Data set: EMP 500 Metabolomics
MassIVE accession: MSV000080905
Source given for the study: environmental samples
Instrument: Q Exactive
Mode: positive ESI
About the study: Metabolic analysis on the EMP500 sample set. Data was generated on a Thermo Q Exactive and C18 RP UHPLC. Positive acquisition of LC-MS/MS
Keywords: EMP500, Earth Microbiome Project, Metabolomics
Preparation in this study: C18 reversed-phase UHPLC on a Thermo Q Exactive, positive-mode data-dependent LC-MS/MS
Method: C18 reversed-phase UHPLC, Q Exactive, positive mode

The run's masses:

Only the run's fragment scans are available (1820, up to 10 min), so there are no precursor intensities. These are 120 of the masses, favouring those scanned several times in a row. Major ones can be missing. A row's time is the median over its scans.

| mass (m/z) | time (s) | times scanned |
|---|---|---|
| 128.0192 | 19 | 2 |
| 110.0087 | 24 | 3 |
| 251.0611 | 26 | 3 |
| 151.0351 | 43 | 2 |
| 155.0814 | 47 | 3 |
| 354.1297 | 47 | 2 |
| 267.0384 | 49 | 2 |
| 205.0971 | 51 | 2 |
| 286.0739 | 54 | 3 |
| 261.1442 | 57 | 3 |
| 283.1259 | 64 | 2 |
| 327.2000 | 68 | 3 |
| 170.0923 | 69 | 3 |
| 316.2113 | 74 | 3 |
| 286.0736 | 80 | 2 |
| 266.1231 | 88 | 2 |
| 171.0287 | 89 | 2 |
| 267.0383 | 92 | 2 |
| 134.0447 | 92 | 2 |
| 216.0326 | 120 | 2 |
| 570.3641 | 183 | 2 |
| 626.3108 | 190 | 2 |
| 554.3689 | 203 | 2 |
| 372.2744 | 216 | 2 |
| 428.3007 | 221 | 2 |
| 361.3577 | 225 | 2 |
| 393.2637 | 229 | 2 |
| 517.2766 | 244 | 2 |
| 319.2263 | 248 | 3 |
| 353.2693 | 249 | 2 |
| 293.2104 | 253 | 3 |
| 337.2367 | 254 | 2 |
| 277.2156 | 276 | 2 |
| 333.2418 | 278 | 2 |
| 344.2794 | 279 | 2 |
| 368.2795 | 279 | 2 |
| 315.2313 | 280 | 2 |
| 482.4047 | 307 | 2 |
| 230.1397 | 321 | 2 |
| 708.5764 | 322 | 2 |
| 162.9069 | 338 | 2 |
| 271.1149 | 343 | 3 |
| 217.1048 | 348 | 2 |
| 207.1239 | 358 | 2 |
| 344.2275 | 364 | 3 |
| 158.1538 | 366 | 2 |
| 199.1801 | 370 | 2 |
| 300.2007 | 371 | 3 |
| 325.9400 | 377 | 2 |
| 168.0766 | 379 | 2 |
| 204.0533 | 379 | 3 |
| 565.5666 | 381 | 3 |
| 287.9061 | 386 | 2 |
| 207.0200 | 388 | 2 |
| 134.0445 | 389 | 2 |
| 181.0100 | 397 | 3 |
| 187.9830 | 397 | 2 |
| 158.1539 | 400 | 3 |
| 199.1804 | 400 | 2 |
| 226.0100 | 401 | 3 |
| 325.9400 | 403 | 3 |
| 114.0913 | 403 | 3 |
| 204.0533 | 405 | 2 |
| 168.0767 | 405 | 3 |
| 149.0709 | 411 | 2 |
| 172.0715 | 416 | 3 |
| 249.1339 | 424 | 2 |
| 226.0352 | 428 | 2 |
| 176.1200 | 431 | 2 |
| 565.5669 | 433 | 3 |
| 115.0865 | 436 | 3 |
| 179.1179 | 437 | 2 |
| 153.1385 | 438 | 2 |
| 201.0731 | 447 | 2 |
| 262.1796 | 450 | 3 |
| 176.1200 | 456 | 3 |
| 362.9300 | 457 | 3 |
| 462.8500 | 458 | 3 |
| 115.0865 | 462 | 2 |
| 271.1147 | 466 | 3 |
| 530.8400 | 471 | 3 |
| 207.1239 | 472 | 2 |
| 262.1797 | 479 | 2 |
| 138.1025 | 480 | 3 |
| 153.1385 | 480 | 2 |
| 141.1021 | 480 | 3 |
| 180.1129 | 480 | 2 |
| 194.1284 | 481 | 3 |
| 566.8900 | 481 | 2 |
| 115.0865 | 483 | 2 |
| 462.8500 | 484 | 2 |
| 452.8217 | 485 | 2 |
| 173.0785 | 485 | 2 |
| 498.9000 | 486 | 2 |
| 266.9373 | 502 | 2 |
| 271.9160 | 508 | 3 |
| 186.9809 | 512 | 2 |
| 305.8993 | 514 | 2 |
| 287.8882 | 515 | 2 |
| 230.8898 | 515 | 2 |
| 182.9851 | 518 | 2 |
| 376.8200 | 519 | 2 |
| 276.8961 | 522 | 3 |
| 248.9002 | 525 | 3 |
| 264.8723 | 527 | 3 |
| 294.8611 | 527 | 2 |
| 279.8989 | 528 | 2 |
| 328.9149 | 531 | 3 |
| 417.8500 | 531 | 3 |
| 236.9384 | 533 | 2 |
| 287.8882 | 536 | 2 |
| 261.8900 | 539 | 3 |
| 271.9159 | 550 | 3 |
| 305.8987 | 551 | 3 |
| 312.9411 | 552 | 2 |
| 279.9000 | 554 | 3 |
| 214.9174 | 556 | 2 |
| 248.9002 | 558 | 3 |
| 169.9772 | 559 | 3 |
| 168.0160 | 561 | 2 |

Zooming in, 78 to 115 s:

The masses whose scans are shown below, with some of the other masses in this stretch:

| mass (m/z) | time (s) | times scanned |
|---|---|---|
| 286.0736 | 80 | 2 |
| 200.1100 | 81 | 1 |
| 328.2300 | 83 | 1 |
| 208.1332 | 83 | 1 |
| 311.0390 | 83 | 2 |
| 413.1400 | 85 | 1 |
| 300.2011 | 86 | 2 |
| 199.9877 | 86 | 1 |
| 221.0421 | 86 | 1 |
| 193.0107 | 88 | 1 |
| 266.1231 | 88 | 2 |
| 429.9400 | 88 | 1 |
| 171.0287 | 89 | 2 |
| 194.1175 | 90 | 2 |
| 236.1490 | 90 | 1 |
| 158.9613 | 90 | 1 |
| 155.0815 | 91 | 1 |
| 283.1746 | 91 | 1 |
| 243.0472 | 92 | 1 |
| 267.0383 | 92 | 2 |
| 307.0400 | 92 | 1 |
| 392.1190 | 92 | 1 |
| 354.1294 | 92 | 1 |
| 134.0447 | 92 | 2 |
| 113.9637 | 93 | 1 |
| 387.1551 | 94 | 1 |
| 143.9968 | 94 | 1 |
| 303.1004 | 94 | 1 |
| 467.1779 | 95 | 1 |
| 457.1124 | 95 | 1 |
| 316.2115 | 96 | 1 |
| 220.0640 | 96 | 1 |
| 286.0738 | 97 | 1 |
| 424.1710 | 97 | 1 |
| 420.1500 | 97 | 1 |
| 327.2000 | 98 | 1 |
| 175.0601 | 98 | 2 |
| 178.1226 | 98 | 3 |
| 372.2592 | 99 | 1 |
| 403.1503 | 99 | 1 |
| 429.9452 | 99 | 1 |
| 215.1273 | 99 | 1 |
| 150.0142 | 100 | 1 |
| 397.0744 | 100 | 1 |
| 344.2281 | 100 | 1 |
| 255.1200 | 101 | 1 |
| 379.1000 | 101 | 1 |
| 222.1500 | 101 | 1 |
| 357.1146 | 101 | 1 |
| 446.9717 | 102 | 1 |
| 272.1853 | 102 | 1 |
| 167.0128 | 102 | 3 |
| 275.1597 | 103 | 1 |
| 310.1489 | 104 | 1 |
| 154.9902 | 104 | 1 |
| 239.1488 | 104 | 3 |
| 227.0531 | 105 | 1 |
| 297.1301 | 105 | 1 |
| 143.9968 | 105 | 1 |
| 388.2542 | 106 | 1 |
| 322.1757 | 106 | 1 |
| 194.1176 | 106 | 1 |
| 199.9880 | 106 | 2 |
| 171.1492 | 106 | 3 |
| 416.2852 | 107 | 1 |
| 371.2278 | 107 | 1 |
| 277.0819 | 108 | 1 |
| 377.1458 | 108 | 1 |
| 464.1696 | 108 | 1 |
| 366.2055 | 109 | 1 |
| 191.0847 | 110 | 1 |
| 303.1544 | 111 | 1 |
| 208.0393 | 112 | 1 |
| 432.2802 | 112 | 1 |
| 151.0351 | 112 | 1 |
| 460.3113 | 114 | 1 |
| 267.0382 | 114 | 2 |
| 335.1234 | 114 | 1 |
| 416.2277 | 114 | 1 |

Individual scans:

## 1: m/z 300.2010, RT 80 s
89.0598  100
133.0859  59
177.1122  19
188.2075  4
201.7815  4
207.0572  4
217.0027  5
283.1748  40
Best structure, with high confidence: Hexaethylene glycol, OCCOCCOCCOCCOCCOCCO (C12H26O7, [M+NH4]+).
Ranked candidates for C12H26O7 [M+NH4]+: Hexaethylene glycol, OCCOCCOCCOCCOCCOCCO (93%); something else (7%)
Peak formulas, by exact mass: 89.0598 C4H9O2+; 133.0859 C6H13O3+; 283.1748 C12H27O7+ (NH3 lost)

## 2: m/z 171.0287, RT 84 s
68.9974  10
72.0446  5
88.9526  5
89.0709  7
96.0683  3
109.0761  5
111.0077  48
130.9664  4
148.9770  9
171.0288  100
Likely formula C7H6O5 ([M+H]+, ion C7H7O5+).
Ranked candidates for C7H6O5 [M+H]+: COC(=O)c1cc(O)cc(=O)o1 (in silico) (19%); something else (81%)
Peak formulas, by exact mass: 68.9974 C3HO2+; 111.0077 C5H3O3+ (C2H4O2 lost); 171.0288 precursor

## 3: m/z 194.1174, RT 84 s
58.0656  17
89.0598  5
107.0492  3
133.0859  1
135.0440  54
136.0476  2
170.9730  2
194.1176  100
Likely formula C11H16NO2 ([M]+, ion C11H16NO2+).
Ranked candidates for C11H16NO2 [M]+: (4-carboxyphenyl)methyl-trimethylazanium, C[N+](C)(C)Cc1ccc(C(=O)O)cc1 (57%); (3-carboxyphenyl)methyl-trimethylazanium, C[N+](C)(C)Cc1cccc(C(=O)O)c1 (6%); something else (37%)
Peak formulas, by exact mass: 58.0656 C3H8N+; 107.0492 C7H7O+ (C4H9NO lost); 135.0440 C8H7O2+ (C3H9N lost); 194.1176 precursor

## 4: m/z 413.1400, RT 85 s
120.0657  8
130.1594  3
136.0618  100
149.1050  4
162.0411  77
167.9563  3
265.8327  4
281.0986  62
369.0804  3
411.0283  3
[M+H]+ of C15H20N6O8, probably N6-Threonylcarbamoyladenosine, CC(O)C(NC(=O)Nc1ncnc2c1ncn2C1OC(CO)C(O)C1O)C(=O)O.
Ranked candidates for C15H20N6O8 [M+H]+: N6-Threonylcarbamoyladenosine, CC(O)C(NC(=O)Nc1ncnc2c1ncn2C1OC(CO)C(O)C1O)C(=O)O (76%); something else (24%)
Peak formulas, by exact mass: 120.0657 C4H10NO3+; 136.0618 C5H6N5+ protonated adenine; 162.0411 C6H4N5O+

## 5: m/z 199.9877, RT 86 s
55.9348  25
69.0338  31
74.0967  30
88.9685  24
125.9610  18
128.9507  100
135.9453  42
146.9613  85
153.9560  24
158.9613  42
Reads as inorganic or metal-containing ion.

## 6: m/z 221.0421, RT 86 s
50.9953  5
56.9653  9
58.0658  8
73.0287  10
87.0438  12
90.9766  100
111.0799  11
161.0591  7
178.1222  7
Tentative composition C6H14KO6+. Another ion of the same compound would help confirm this. Some main peaks are unassigned, so the spectrum may be mixed.

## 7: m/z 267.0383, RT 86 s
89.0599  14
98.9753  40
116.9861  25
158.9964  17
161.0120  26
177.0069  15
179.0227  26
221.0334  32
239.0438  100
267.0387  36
Reads as metal adduct ion.

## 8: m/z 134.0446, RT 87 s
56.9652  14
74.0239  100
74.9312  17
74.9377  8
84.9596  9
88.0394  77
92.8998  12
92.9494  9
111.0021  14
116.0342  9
[M+H]+ of C4H7NO4, probably Aspartic acid, NC(CC(=O)O)C(=O)O.
Ranked candidates for C4H7NO4 [M+H]+: Aspartic acid, NC(CC(=O)O)C(=O)O (74%); something else (26%)
Peak formulas, by exact mass: 74.0239 C2H4NO2+ (C2H4O2 lost); 88.0394 C3H6NO2+ (CH2O2 lost); 116.0342 C4H6NO3+ (H2O lost)

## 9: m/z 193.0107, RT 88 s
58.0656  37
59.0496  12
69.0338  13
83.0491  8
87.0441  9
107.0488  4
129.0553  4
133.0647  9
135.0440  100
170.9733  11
Comes out with scan 2, and together they fit one molecule, C7H6O5, as [M+H]+ there and [M+Na]+ here. That would make the ion C7H6NaO5+.

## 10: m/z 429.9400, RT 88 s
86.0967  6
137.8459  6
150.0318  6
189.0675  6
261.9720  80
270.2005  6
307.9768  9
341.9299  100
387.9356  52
Reads as inorganic or metal-containing ion.

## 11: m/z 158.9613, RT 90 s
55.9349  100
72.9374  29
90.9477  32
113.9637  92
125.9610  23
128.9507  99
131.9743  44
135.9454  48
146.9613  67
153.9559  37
Reads as salt cluster ion.

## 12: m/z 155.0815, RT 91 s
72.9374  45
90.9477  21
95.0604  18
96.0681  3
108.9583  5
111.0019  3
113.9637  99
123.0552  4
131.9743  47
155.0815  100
Reads as inorganic or metal-containing ion.

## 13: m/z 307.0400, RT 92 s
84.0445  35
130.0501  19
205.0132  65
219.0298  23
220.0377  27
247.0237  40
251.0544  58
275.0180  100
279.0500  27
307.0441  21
Fragments with one fitting formula: 84.0445 C4H6NO+. No formula scored well. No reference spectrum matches.

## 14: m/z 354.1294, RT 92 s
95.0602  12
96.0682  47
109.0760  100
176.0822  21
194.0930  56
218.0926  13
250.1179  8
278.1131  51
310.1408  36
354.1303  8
Losses from the precursor: CO2 to 310.1408. Tentative formulas, best first: C15H20N3O7+, score 0.80. The first would be C15H19N3O7 as [M+H]+. Assuming C15H20N3O7+: assigned product ions: 310.1408 C14H20N3O5+, 278.1131 C13H16N3O4+, 250.1179 C12H16N3O3+, 218.0926 C11H12N3O2+, 194.0930 C9H12N3O2+, 176.0822 C9H10N3O+, 109.0760 C6H9N2+, 95.0602 C5H7N2+. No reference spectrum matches.

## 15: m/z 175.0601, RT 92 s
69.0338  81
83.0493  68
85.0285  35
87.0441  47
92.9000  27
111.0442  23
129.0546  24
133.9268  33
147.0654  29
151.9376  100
Likely formula C7H10O5 ([M+H]+, ion C7H11O5+).
Ranked candidates: O=COC1COC2C(O)COC12 as [M+H]+ (41%); [2-(3,4-dihydroxyoxolan-2-yl)-2-hydroxyethyl] formate, O=COCC(O)C1OCC(O)C1O as [M+H-H2O]+ (6%); 3,5,10,11-tetraoxatricyclo[6.2.1.02,6]undecan-7-ol, OC1C2COC(O2)C2OCOC12 as [M+H]+ (6%); something else (47%)
Peak formulas, by exact mass: 69.0338 C4H5O+; 83.0493 C5H7O+ (C2H4O4 lost); 85.0285 C4H5O2+ (C3H6O3 lost); 87.0441 C4H7O2+ (C3H4O3 lost); 111.0442 C6H7O2+ (CH2O2 + H2O lost); 129.0546 C6H9O3+ (CH2O2 lost); 147.0654 C6H11O4+ (CO lost)

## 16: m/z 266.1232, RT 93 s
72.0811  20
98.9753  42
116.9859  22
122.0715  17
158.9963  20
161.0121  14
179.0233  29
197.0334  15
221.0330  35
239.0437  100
Tentative composition C10H20NO7+. Another ion of the same compound would help confirm this. Some main peaks are unassigned, so the spectrum may be mixed.

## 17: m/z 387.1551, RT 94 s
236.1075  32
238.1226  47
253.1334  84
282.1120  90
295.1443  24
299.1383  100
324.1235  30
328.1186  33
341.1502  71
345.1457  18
Likely formula C20H22N2O6 ([M+H]+, ion C20H23N2O6+).
Peak formulas, by exact mass: 236.1075 C16H14NO+; 238.1226 C16H16NO+; 253.1334 C16H17N2O+; 282.1120 C17H16NO3+; 295.1443 C18H19N2O2+ (C2H4O4 lost); 299.1383 C17H19N2O3+ (C3H4O3 lost); 324.1235 C19H18NO4+ (CH5NO2 lost); 328.1186 C18H18NO5+ (C2H5NO lost); 341.1502 C19H21N2O4+ (CH2O2 lost); 345.1457 C18H21N2O5+ (C2H2O lost)

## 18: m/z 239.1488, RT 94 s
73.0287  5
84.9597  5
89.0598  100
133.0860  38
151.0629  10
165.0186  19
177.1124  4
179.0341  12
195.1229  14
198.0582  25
[M+H]+ of C10H22O6, probably pentaethylene glycol, OCCOCCOCCOCCOCCO.
Ranked candidates for C10H22O6 [M+H]+: pentaethylene glycol, OCCOCCOCCOCCOCCO (77%); 4-[2-[2-(2-hydroxyethoxy)ethoxy]ethoxy]butane-1,3-diol, OCCOCCOCCOCC(O)CCO (4%); 2-[2-[1-[2-(2-hydroxyethoxy)ethoxy]ethoxy]ethoxy]ethanol, CC(OCCOCCO)OCCOCCO (4%); something else (15%)
Peak formulas, by exact mass: 73.0287 C3H5O2+; 89.0598 C4H9O2+; 133.0860 C6H13O3+; 177.1124 C8H17O4+ (C2H6O2 lost); 195.1229 C8H19O5+ (C2H4O lost)

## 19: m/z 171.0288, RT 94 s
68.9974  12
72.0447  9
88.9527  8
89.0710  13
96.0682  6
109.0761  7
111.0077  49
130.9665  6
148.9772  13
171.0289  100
Likely formula C7H6O5 ([M+H]+, ion C7H7O5+).

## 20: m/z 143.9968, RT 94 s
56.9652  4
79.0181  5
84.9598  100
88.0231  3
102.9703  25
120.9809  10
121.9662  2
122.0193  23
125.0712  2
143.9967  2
Reads as inorganic or metal-containing ion.

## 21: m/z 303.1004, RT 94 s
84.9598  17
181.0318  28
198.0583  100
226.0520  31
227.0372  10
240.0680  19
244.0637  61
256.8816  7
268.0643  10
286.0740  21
Likely formula C12H15NO5S ([M+NH4]+, ion C12H19N2O5S+). Likely class: Carboxylic acids and derivatives.
Peak formulas, by exact mass: 181.0318 C9H9O2S+; 198.0583 C9H12NO2S+; 227.0372 C10H11O4S+ (C2H8N2O lost); 240.0680 C11H14NO3S+ (CH5NO2 lost); 244.0637 C10H14NO4S+ (C2H5NO lost); 268.0643 C12H14NO4S+ (H2O + NH3 lost); 286.0740 C12H16NO5S+ (NH3 lost)

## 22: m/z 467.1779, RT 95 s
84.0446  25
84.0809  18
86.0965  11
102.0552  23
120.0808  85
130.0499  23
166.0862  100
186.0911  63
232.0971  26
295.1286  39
Tentative composition C20H27N4O9+.
Peak formulas, by exact mass: 84.0446 C4H6NO+; 84.0809 C5H10N+; 86.0965 C5H12N+; 102.0552 C4H8NO2+; 120.0808 C8H10N+; 130.0499 C5H8NO3+; 166.0862 C9H12NO2+; 186.0911 C12H12NO+; 232.0971 C13H14NO3+; 295.1286 C14H19N2O5+

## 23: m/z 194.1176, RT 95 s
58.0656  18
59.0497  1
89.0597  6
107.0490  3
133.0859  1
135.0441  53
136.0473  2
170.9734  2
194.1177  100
Likely formula C11H16NO2 ([M]+, ion C11H16NO2+).
Ranked candidates for C11H16NO2 [M]+: (4-carboxyphenyl)methyl-trimethylazanium, C[N+](C)(C)Cc1ccc(C(=O)O)cc1 (57%); (3-carboxyphenyl)methyl-trimethylazanium, C[N+](C)(C)Cc1cccc(C(=O)O)c1 (6%); something else (37%)
Peak formulas, by exact mass: 58.0656 C3H8N+; 107.0490 C7H7O+ (C4H9NO lost); 135.0441 C8H7O2+ (C3H9N lost); 194.1177 precursor

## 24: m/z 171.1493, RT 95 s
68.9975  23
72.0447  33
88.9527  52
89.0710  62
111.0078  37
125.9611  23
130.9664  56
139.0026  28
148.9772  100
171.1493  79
The ion is C9H19N2O+. A better scan would help confirm this. Some main peaks are unassigned, so the spectrum may be mixed.

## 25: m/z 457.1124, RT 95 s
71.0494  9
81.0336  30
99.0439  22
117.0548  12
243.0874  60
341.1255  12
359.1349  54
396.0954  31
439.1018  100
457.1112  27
[M+H]+ of C17H21N4O9P. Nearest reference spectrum flavin mononucleotide, Cc1cc2nc3c(=O)[nH]c(=O)nc-3n(CC(O)C(O)C(O)COP(=O)(O)O)c2cc1C; the fit is partial, so an isomer is as likely.
Peak formulas, by exact mass: 71.0494 C4H7O+; 81.0336 C5H5O+; 99.0439 C5H7O2+; 117.0548 C5H9O3+; 341.1255 C15H22N2O5P+; 359.1349 C17H19N4O5+ (H3PO4 lost); 396.0954 C16H19N3O7P+ (CH3NO2 lost); 439.1018 C17H20N4O8P+ (H2O lost); 457.1112 precursor

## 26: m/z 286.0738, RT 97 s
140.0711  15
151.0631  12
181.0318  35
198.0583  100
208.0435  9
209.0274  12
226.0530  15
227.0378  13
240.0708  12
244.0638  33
Elutes with scan 21, and the two masses fit one molecule, C12H15NO5S, as [M+NH4]+ there and [M+H]+ here. That would make the ion C12H16NO5S+.
Peak formulas, by exact mass: 140.0711 C7H10NO2+; 151.0631 C8H9NO2+•; 181.0318 C9H9O2S+; 198.0583 C9H12NO2S+ (C3H4O3 lost); 208.0435 C10H10NO2S+ (C2H6O3 lost); 209.0274 C10H9O3S+ (C2H7NO2 lost); 226.0530 C10H12NO3S+ (C2H4O2 lost); 227.0378 C10H11O4S+ (C2H5NO lost); 244.0638 C10H14NO4S+ (C2H2O lost)

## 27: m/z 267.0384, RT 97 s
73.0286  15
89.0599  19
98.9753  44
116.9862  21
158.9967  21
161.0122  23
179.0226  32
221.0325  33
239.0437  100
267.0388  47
Reads as metal adduct ion.

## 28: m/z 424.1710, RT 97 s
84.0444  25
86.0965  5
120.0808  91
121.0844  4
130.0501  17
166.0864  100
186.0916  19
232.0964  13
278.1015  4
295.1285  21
Likely formula C19H25N3O8 ([M+H]+, ion C19H26N3O8+). Likely class: Carboxylic acids and derivatives.
Ranked candidates for C19H25N3O8 [M+H]+: NC(CCC(=O)NC(CCC(=O)NC(Cc1ccccc1)C(=O)O)C(=O)O)C(=O)O (in silico) (17%); NC(CCC(=O)NC(CCC(=O)O)C(=O)NC(Cc1ccccc1)C(=O)O)C(=O)O (in silico) (3%); something else (80%)
Peak formulas, by exact mass: 84.0444 C4H6NO+; 86.0965 C5H12N+; 120.0808 C8H10N+; 130.0501 C5H8NO3+; 166.0864 C9H12NO2+; 186.0916 C12H12NO+; 232.0964 C13H14NO3+; 295.1285 C14H19N2O5+

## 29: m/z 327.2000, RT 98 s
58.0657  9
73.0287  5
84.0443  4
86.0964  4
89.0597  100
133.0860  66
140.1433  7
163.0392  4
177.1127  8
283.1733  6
[M+H]+ of C14H30O8, probably heptaethylene glycol, OCCOCCOCCOCCOCCOCCOCCO.
Ranked candidates for C14H30O8 [M+H]+: heptaethylene glycol, OCCOCCOCCOCCOCCOCCOCCO (72%); something else (28%)
Peak formulas, by exact mass: 73.0287 C3H5O2+; 89.0597 C4H9O2+; 133.0860 C6H13O3+; 177.1127 C8H17O4+

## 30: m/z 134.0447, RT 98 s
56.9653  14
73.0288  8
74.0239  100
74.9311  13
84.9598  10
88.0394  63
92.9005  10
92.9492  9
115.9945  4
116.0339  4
[M+H]+ of C4H7NO4, probably Aspartic acid, NC(CC(=O)O)C(=O)O.
Ranked candidates for C4H7NO4 [M+H]+: Aspartic acid, NC(CC(=O)O)C(=O)O (74%); something else (26%)
Peak formulas, by exact mass: 73.0288 C3H5O2+ (CH3NO2 lost); 74.0239 C2H4NO2+ (C2H4O2 lost); 88.0394 C3H6NO2+ (CH2O2 lost); 116.0339 C4H6NO3+ (H2O lost)

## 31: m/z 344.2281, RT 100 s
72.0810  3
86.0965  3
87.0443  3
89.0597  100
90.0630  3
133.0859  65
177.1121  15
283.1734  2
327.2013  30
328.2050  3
Best structure, with high confidence: heptaethylene glycol, OCCOCCOCCOCCOCCOCCOCCO (C14H30O8, [M+NH4]+).
Ranked candidates for C14H30O8 [M+NH4]+: heptaethylene glycol, OCCOCCOCCOCCOCCOCCOCCO (96%); something else (4%)
Peak formulas, by exact mass: 89.0597 C4H9O2+; 133.0859 C6H13O3+; 177.1121 C8H17O4+; 327.2013 C14H31O8+ (NH3 lost)

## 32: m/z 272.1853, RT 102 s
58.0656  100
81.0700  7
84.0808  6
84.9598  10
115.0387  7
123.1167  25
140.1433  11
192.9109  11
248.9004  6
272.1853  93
Likely formula C14H25NO4 ([M+H]+, ion C14H26NO4+).
Peak formulas, by exact mass: 58.0656 C3H8N+; 81.0700 C6H9+; 84.0808 C5H10N+; 115.0387 C5H7O3+; 123.1167 C9H15+; 140.1433 C9H18N+; 272.1853 precursor

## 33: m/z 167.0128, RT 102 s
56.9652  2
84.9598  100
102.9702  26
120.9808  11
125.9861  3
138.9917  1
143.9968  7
Reads as inorganic or metal-containing ion.

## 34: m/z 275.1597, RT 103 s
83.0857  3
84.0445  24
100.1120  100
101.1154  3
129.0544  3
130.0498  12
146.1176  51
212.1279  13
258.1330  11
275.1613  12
Level 3: related to the [M+H]+ ion of gamma-Glutamylleucine, CC(C)CC(N=C(O)CCC(N)C(=O)O)C(=O)O, with +CH2 (+14.0157 Da). Likely C12H22N2O5, observed as [M+H]+. Suggests one more CH2 (methylated form or homolog).
Peak formulas, by exact mass: 84.0445 C4H6NO+; 100.1120 C6H14N+; 130.0498 C5H8NO3+; 146.1176 C7H16NO2+; 212.1279 C11H18NO3+ (CH5NO2 lost); 258.1330 C12H20NO5+ (NH3 lost); 275.1613 precursor

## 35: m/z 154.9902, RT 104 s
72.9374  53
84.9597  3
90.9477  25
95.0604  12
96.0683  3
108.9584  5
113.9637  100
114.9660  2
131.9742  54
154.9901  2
Reads as inorganic or metal-containing ion.

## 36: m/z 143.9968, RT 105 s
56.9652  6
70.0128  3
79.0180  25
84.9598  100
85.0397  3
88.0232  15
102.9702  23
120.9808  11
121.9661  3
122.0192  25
Reads as inorganic or metal-containing ion. A better scan would help confirm this.

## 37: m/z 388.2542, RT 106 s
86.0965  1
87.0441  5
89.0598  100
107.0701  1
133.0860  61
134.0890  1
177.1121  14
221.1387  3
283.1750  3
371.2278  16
Best structure, with high confidence: Octaethylene glycol, OCCOCCOCCOCCOCCOCCOCCOCCO (C16H34O9, [M+NH4]+).
Ranked candidates for C16H34O9 [M+NH4]+: Octaethylene glycol, OCCOCCOCCOCCOCCOCCOCCOCCO (90%); something else (10%)
Peak formulas, by exact mass: 87.0441 C4H7O2+; 89.0598 C4H9O2+; 133.0860 C6H13O3+; 177.1121 C8H17O4+; 371.2278 C16H35O9+ (NH3 lost)

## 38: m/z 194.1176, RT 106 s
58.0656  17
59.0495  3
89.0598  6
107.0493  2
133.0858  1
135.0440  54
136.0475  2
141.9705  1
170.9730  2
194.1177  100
Likely formula C11H16NO2 ([M]+, ion C11H16NO2+).
Ranked candidates for C11H16NO2 [M]+: (4-carboxyphenyl)methyl-trimethylazanium, C[N+](C)(C)Cc1ccc(C(=O)O)cc1 (57%); (3-carboxyphenyl)methyl-trimethylazanium, C[N+](C)(C)Cc1cccc(C(=O)O)c1 (6%); something else (37%)
Peak formulas, by exact mass: 58.0656 C3H8N+; 59.0495 C3H7O+; 107.0493 C7H7O+ (C4H9NO lost); 135.0440 C8H7O2+ (C3H9N lost); 194.1177 precursor

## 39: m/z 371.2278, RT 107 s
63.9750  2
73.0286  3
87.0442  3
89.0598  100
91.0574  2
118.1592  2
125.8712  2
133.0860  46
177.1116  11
Comes out with scan 37, and together they fit one molecule, C16H34O9, as [M+NH4]+ there and [M+H]+ here. [M+H]+ of C16H34O9, probably Octaethylene glycol, OCCOCCOCCOCCOCCOCCOCCOCCO.
Ranked candidates for C16H34O9 [M+H]+: Octaethylene glycol, OCCOCCOCCOCCOCCOCCOCCOCCO (73%); something else (27%)
Peak formulas, by exact mass: 89.0598 C4H9O2+; 133.0860 C6H13O3+; 177.1116 C8H17O4+

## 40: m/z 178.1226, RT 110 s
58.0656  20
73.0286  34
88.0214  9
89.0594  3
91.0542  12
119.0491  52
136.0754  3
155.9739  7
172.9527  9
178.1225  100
The ion is C11H16NO+.
Ranked candidates for C11H16NO [M]+: trimethyl(phenacyl)azanium, C[N+](C)(C)CC(=O)c1ccccc1 (40%); (2-formylphenyl)methyl-trimethylazanium, C[N+](C)(C)Cc1ccccc1C=O (14%); (3-formylphenyl)methyl-trimethylazanium, C[N+](C)(C)Cc1cccc(C=O)c1 (10%); (4-formylphenyl)methyl-trimethylazanium, C[N+](C)(C)Cc1ccc(C=O)cc1 (3%); something else (33%)
Peak formulas, by exact mass: 58.0656 C3H8N+; 91.0542 C7H7+ (C4H9NO lost); 119.0491 C8H7O+ (C3H9N lost); 136.0754 C8H10NO+ (C3H6 lost); 178.1225 precursor

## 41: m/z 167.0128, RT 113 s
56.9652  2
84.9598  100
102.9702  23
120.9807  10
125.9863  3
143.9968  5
Reads as inorganic or metal-containing ion.

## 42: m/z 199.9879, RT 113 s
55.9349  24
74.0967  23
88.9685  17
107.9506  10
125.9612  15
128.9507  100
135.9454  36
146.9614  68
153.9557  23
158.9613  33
Reads as inorganic or metal-containing ion.

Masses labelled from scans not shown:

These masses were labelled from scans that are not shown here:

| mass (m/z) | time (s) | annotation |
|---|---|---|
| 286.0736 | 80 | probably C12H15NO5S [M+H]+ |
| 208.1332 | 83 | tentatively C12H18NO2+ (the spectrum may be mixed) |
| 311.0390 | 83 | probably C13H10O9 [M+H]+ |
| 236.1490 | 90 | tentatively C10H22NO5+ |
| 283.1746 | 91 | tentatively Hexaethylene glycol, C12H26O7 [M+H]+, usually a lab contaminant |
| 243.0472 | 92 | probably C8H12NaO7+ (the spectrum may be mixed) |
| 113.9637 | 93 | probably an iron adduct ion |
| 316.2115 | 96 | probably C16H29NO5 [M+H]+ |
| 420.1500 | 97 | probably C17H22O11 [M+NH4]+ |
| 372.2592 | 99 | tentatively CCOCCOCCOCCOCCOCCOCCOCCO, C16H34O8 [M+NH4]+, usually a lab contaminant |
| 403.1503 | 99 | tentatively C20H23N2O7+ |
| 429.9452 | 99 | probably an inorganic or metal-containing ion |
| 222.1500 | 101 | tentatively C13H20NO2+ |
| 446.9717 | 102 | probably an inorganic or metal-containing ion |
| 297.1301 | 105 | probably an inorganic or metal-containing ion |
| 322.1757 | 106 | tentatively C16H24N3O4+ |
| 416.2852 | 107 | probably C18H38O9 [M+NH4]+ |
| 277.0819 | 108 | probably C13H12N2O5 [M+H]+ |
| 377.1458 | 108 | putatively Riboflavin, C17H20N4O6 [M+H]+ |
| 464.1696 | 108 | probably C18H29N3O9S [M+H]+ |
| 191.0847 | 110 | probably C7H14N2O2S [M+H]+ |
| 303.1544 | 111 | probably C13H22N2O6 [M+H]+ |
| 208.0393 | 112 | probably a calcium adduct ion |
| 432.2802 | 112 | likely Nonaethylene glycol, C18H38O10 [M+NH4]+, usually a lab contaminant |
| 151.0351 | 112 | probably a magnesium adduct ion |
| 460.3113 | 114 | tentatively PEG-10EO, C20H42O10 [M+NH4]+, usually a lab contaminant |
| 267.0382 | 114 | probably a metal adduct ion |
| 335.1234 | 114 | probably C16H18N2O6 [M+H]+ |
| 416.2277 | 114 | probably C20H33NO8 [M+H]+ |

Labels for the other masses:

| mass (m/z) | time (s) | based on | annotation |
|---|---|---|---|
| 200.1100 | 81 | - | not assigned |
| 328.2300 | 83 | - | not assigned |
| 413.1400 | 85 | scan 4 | likely N6-Threonylcarbamoyladenosine, C15H20N6O8 [M+H]+ |
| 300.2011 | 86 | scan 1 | Hexaethylene glycol, C12H26O7 [M+NH4]+, usually a lab contaminant |
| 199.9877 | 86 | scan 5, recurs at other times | probably an inorganic or metal-containing ion (perhaps background, or a peak's tail) |
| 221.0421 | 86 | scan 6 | tentatively C6H14KO6+ (the spectrum may be mixed) |
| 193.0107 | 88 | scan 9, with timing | probably [M+Na]+ of the molecule that gives 171.0287 (C7H6O5) |
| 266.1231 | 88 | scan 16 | tentatively C10H20NO7+ (the spectrum may be mixed) |
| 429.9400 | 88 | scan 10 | probably an inorganic or metal-containing ion |
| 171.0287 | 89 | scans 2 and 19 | probably C7H6O5 [M+H]+ |
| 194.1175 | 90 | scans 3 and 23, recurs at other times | probably C11H16NO2 [M]+ (perhaps background, or a peak's tail) |
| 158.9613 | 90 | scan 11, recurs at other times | probably a salt cluster ion (perhaps background, or a peak's tail) |
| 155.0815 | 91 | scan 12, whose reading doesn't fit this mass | not assigned |
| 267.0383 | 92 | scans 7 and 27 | probably a metal adduct ion |
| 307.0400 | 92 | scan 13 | not assigned |
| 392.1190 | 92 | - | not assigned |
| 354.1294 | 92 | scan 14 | not assigned |
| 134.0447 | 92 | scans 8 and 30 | likely Aspartic acid, C4H7NO4 [M+H]+ |
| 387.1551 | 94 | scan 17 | probably C20H22N2O6 [M+H]+ |
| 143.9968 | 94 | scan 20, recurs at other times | probably an inorganic or metal-containing ion (perhaps background, or a peak's tail) |
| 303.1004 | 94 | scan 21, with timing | probably [M+NH4]+ of the molecule that gives 286.0738 (C12H15NO5S) |
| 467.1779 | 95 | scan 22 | tentatively C20H27N4O9+ |
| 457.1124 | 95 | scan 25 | tentatively flavin mononucleotide or an isomer, C17H21N4O9P [M+H]+ |
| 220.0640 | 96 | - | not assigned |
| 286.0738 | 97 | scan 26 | probably C12H15NO5S [M+H]+ |
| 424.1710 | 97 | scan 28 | probably C19H25N3O8 [M+H]+ |
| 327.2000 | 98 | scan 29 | likely heptaethylene glycol, C14H30O8 [M+H]+, usually a lab contaminant |
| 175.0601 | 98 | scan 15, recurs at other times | probably C7H10O5 [M+H]+ (perhaps background, or a peak's tail) |
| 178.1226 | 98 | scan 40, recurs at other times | C11H16NO+ (perhaps background, or a peak's tail) |
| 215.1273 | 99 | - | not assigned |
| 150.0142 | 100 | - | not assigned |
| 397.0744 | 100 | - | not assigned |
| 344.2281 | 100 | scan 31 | heptaethylene glycol, C14H30O8 [M+NH4]+, usually a lab contaminant |
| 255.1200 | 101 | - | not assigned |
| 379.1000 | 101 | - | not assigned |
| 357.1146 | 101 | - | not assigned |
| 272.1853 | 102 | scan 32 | probably C14H25NO4 [M+H]+ |
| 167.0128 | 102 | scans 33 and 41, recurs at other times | probably an inorganic or metal-containing ion (perhaps background, or a peak's tail) |
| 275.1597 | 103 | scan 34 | probably C12H22N2O5 [M+H]+ |
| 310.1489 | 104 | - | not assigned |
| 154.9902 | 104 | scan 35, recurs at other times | probably an inorganic or metal-containing ion (perhaps background, or a peak's tail) |
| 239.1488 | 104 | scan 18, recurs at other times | likely pentaethylene glycol, C10H22O6 [M+H]+, usually a lab contaminant (perhaps background, or a peak's tail) |
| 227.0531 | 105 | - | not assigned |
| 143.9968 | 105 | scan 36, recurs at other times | probably an inorganic or metal-containing ion (perhaps background, or a peak's tail) |
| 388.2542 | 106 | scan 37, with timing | probably [M+NH4]+ of the molecule that gives 371.2278 (likely Octaethylene glycol), usually a lab contaminant |
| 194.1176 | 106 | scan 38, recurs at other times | probably C11H16NO2 [M]+ (perhaps background, or a peak's tail) |
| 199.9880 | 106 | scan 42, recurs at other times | probably an inorganic or metal-containing ion (perhaps background, or a peak's tail) |
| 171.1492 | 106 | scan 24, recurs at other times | probably C9H19N2O+ (the spectrum may be mixed) (perhaps background, or a peak's tail) |
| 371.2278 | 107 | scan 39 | likely Octaethylene glycol, C16H34O9 [M+H]+, usually a lab contaminant |
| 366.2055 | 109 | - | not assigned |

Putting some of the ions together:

- At 89 s, 2 masses probably come from one molecule, C7H6O5: 171.0287 [M+H]+ and 193.0107 [M+Na]+.
- At 97 s, 2 masses probably come from one molecule, C12H15NO5S: 286.0738 [M+H]+ and 303.1004 [M+NH4]+.
- At 107 s, 2 masses probably come from one molecule, likely Octaethylene glycol (C16H34O9), usually a lab contaminant: 371.2278 [M+H]+ and 388.2542 [M+NH4]+.